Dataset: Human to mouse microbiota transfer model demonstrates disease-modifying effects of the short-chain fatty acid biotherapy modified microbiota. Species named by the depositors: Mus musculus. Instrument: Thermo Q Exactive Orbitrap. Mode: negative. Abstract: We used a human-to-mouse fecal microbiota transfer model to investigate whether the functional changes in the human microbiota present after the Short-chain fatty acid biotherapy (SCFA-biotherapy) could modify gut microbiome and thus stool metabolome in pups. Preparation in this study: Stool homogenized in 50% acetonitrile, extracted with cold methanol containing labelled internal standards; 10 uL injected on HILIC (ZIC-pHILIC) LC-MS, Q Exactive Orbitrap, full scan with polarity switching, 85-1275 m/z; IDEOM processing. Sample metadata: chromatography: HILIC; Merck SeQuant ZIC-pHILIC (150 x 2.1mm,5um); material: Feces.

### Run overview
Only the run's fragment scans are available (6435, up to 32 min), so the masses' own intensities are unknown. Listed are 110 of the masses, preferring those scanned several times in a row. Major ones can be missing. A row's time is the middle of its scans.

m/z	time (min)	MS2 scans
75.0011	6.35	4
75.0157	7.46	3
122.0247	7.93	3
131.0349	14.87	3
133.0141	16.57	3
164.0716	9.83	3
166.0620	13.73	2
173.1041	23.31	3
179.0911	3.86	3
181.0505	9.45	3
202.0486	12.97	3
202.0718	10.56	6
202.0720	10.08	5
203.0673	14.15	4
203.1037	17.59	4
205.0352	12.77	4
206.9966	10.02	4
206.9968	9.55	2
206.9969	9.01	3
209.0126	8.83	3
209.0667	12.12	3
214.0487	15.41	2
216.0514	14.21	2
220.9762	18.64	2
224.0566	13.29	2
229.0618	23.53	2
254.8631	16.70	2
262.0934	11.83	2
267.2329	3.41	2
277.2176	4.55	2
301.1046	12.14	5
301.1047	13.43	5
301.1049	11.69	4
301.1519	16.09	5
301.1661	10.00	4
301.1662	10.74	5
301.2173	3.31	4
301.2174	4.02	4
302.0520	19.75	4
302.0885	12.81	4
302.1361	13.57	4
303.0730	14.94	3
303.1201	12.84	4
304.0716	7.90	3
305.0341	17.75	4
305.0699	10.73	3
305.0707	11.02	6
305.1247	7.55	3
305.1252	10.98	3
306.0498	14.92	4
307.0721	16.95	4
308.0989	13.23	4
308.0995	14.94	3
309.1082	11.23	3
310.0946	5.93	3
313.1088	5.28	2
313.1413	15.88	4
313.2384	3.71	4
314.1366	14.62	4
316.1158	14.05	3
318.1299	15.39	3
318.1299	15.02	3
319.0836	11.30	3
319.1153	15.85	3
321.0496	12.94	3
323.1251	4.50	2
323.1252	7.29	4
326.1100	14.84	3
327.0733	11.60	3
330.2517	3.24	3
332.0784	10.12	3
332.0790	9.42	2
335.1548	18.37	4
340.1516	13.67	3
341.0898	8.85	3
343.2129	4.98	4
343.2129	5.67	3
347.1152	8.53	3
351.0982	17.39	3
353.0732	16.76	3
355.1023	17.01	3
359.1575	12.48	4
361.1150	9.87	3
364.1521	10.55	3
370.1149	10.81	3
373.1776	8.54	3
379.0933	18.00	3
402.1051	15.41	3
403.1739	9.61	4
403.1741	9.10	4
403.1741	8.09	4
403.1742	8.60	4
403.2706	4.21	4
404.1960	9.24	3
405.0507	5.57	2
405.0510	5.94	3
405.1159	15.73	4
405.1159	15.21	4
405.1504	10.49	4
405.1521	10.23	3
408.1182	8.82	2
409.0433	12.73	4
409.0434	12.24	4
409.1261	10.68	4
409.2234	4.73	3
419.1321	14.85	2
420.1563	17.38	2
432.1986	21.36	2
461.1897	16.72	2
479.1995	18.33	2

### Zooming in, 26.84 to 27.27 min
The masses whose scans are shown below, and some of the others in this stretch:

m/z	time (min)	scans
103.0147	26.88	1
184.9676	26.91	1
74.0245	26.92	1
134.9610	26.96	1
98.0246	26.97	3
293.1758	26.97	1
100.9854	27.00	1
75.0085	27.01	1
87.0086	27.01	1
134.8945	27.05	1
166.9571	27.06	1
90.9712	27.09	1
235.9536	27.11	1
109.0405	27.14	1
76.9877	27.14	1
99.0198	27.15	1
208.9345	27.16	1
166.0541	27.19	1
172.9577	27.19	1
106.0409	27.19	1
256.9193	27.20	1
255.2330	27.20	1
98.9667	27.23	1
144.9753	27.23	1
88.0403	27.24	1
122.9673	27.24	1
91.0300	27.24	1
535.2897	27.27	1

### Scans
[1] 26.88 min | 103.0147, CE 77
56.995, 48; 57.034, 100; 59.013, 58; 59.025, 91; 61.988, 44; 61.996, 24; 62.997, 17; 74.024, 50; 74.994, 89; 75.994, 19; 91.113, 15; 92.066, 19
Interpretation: The ion is C2H3N2O3-. Much of the strong signal is not assigned to this ion. The spectrum may be mixed.

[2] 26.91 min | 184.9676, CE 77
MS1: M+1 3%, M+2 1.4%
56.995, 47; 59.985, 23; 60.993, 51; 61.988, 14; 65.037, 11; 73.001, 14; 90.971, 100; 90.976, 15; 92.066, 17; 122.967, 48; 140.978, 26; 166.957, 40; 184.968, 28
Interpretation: Likely inorganic or metal-containing ion. Confidence 0.80.

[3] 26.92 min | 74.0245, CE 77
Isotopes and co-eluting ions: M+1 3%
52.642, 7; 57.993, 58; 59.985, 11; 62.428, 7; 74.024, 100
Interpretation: Likely Acetohydroxamic acid, CC(=O)NO (C2H5NO2, [M-H]-). Confidence 0.80.
Peak assignments:
  57.993 = CNO2- (loss of CH4)
  74.024 = C2H4NO2- (precursor)
Possible structures for C2H5NO2 [M-H]- (probability):
  Acetohydroxamic acid, CC(=O)NO (0.80)
  not listed (0.20)

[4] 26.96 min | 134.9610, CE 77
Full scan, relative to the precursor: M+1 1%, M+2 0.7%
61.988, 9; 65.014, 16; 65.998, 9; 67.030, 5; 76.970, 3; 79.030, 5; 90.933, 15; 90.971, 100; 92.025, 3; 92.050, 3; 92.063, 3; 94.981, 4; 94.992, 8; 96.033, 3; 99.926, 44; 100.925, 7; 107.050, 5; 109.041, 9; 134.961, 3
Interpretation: Neutral losses: CO2 to 90.971.

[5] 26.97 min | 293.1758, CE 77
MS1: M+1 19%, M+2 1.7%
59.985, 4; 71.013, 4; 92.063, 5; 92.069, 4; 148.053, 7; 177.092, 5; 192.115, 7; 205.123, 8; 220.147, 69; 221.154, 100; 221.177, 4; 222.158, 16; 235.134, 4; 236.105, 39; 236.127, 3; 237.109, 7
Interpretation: [M-H]- of 3-(3,5-Di-tert-butyl-1-hydroxy-4-oxocyclohexa-2,5-dien-1-yl)propanoic acid (C17H26O4); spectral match. CC(C)(C)C1=CC(O)(CCC(=O)O)C=C(C(C)(C)C)C1=O.
Peak assignments:
  177.092 = C11H13O2-
  205.123 = C13H17O2- (loss of C4H8O2)
  220.147 = C14H20O2-•
  221.154 = C14H21O2- (loss of C3H4O2)
  236.105 = C13H16O4-•

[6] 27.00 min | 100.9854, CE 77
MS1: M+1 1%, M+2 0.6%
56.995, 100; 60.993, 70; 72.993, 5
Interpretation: Neutral losses: CO2 to 56.995.

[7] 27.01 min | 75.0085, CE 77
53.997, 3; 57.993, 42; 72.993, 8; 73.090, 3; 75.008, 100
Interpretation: Ion formula probably C2H3O3-. The spectrum may be mixed.

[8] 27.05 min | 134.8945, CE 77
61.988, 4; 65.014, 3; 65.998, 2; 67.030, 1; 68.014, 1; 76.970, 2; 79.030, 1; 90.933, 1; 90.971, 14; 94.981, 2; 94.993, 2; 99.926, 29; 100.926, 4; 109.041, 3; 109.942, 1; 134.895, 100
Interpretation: Likely inorganic or metal-containing ion. Confidence 0.80. The spectrum may be mixed.

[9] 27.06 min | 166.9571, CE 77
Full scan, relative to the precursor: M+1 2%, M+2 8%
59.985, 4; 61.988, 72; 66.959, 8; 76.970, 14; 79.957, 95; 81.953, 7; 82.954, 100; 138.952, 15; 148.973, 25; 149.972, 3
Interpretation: Likely inorganic or metal-containing ion. Confidence 0.80.

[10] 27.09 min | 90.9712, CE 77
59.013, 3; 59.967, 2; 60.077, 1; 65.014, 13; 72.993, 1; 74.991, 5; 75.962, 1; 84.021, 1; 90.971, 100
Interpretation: Unassigned.

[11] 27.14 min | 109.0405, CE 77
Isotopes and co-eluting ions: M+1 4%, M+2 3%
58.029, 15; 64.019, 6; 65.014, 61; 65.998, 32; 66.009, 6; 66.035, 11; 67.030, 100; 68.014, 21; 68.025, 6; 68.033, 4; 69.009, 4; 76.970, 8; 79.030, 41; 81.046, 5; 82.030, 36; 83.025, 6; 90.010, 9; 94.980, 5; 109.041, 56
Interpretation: Likely formula C5H6N2O ([M-H]-, ion C5H5N2O-). Confidence 0.96.
Peak assignments:
  64.019 = C4H2N- (loss of CH3NO)
  65.014 = C3HN2- (loss of C2H4O)
  65.998 = C3NO- (loss of C2H5N)
  66.035 = C4H4N- (loss of HNCO)
  67.030 = C3H3N2- (loss of C2H2O)
  68.014 = C3H2NO- (loss of C2H3N)
  69.009 = C2HN2O- (loss of C3H4)
  79.030 = C4H3N2- (loss of CH2O)
  81.046 = C4H5N2- (loss of CO)
  82.030 = C4H4NO- (loss of HCN)
  83.025 = C3H3N2O- (loss of C2H2)
  109.041 = C5H5N2O- (precursor)
Possible structures for C5H6N2O [M-H]- (probability):
  N-[(Z)-2-cyanoethenyl]acetamide, CC(=O)NC=CC#N (0.29)
  N-(1-cyanoethenyl)acetamide, C=C(C#N)NC(C)=O (0.08)
  1-acetylaziridine-2-carbonitrile, CC(=O)N1CC1C#N (0.04)
  2-(2,5-dihydro-1,2-oxazol-3-yl)acetonitrile, N#CCC1=CCON1 (0.03)
  not listed (0.56)

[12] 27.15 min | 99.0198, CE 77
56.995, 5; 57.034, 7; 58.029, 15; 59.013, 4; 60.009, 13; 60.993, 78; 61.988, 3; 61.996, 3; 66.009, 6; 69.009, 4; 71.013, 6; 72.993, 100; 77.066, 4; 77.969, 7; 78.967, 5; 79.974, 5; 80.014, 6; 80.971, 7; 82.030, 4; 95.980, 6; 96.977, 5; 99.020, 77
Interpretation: Ion formula probably C3H3N2O2-. This spectrum alone may not be enough to confirm it. The spectrum may be mixed.

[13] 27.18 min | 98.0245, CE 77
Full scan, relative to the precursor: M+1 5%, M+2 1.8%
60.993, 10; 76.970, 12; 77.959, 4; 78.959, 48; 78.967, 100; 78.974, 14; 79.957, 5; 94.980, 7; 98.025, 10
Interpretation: Ion formula probably C4H4NO2-. Much of the strong signal is not assigned to this ion.

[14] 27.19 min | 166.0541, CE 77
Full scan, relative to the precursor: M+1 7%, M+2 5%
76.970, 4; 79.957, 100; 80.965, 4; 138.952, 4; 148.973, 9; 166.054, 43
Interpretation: Candidate ion formulas, none certain: C5H12NO3S- 0.88. Top candidate: [M-H]- of C5H13NO3S.

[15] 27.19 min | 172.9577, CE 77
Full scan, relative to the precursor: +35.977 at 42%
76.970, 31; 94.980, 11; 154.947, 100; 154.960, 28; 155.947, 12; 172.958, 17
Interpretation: Likely inorganic or metal-containing ion. Confidence 0.80.

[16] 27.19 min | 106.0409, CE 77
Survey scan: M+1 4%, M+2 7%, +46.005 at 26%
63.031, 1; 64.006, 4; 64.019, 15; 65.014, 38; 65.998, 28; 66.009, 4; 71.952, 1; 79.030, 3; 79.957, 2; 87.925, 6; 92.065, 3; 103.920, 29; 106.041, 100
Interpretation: Ion formula probably C5H4N3-.

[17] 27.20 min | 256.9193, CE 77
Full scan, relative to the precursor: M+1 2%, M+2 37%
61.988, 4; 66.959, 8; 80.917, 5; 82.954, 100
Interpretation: Likely inorganic or metal-containing ion. Confidence 0.65.

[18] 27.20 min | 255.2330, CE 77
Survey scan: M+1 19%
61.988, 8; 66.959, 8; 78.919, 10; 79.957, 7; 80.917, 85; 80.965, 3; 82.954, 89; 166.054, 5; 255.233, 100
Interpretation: Likely formula C16H32O2 ([M-H]-, ion C16H31O2-). Much of the strong signal is not assigned to this ion.

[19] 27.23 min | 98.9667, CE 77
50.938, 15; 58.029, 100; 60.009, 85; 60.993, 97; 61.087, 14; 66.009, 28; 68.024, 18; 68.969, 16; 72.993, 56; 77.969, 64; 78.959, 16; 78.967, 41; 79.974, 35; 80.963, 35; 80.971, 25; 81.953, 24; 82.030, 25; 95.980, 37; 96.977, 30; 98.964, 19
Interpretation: No annotation. The spectrum may be mixed.

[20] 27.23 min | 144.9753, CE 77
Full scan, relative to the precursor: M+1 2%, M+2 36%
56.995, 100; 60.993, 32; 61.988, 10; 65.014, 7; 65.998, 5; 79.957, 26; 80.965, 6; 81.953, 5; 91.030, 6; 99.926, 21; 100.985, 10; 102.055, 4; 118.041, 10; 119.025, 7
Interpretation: Not annotated.

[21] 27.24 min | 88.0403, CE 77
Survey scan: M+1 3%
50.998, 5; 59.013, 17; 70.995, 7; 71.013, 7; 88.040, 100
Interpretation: Likely formula C3H7NO2 ([M-H]-, ion C3H6NO2-). Confidence 0.96.
Peak assignments:
  59.013 = C2H3O2- (loss of CH3N)
  71.013 = C3H3O2- (loss of NH3)
  88.040 = C3H6NO2- (precursor)
Possible structures for C3H7NO2 [M-H]- (probability):
  beta-Alanine, NCCC(=O)O (0.43)
  Alanine, CC(N)C(=O)O (0.05)
  not listed (0.52)

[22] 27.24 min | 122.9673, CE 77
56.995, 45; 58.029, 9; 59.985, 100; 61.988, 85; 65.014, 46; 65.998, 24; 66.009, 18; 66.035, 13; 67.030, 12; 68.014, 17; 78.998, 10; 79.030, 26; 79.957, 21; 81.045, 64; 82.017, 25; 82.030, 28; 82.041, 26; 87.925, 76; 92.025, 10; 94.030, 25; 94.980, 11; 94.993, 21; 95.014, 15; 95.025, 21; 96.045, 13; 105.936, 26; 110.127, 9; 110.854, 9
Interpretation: Unknown.

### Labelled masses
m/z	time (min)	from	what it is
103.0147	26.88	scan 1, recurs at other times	probably C2H3N2O3- (the spectrum may be mixed) (perhaps background, or a peak's tail)
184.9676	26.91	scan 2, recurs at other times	probably an inorganic or metal-containing ion (perhaps background, or a peak's tail)
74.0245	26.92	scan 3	likely Acetohydroxamic acid, C2H5NO2 [M-H]-
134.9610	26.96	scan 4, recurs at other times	not assigned (perhaps background, or a peak's tail)
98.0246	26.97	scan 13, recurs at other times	tentatively C4H4NO2- (the spectrum may be mixed) (perhaps background, or a peak's tail)
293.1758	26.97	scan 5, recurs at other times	putatively 3-(3,5-Di-tert-butyl-1-hydroxy-4-oxocyclohexa-2,5-dien-1-yl)propanoic acid, C17H26O4 [M-H]-, usually a lab contaminant (perhaps background, or a peak's tail)
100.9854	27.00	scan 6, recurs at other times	not assigned (perhaps background, or a peak's tail)
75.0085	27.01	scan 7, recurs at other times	tentatively C2H3O3- (the spectrum may be mixed) (perhaps background, or a peak's tail)
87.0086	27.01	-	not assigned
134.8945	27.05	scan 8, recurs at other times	probably an inorganic or metal-containing ion (perhaps background, or a peak's tail)
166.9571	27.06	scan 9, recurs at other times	probably an inorganic or metal-containing ion (perhaps background, or a peak's tail)
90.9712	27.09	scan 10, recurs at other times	not assigned (perhaps background, or a peak's tail)
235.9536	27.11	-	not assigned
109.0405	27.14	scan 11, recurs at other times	probably C5H6N2O [M-H]- (perhaps background, or a peak's tail)
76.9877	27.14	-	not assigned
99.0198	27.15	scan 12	tentatively C3H3N2O2- (the spectrum may be mixed)
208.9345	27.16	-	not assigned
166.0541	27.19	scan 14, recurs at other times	not assigned (perhaps background, or a peak's tail)
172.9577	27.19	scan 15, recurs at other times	probably an inorganic or metal-containing ion (perhaps background, or a peak's tail)
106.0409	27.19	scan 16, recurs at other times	tentatively C5H4N3- (perhaps background, or a peak's tail)
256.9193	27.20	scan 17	probably an inorganic or metal-containing ion
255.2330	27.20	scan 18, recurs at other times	probably C16H32O2 [M-H]- (the spectrum may be mixed) (perhaps background, or a peak's tail)
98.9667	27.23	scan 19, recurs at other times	not assigned (perhaps background, or a peak's tail)
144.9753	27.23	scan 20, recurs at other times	not assigned (perhaps background, or a peak's tail)
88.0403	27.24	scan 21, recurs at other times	probably C3H7NO2 [M-H]- (perhaps background, or a peak's tail)
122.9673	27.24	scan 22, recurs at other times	not assigned (perhaps background, or a peak's tail)
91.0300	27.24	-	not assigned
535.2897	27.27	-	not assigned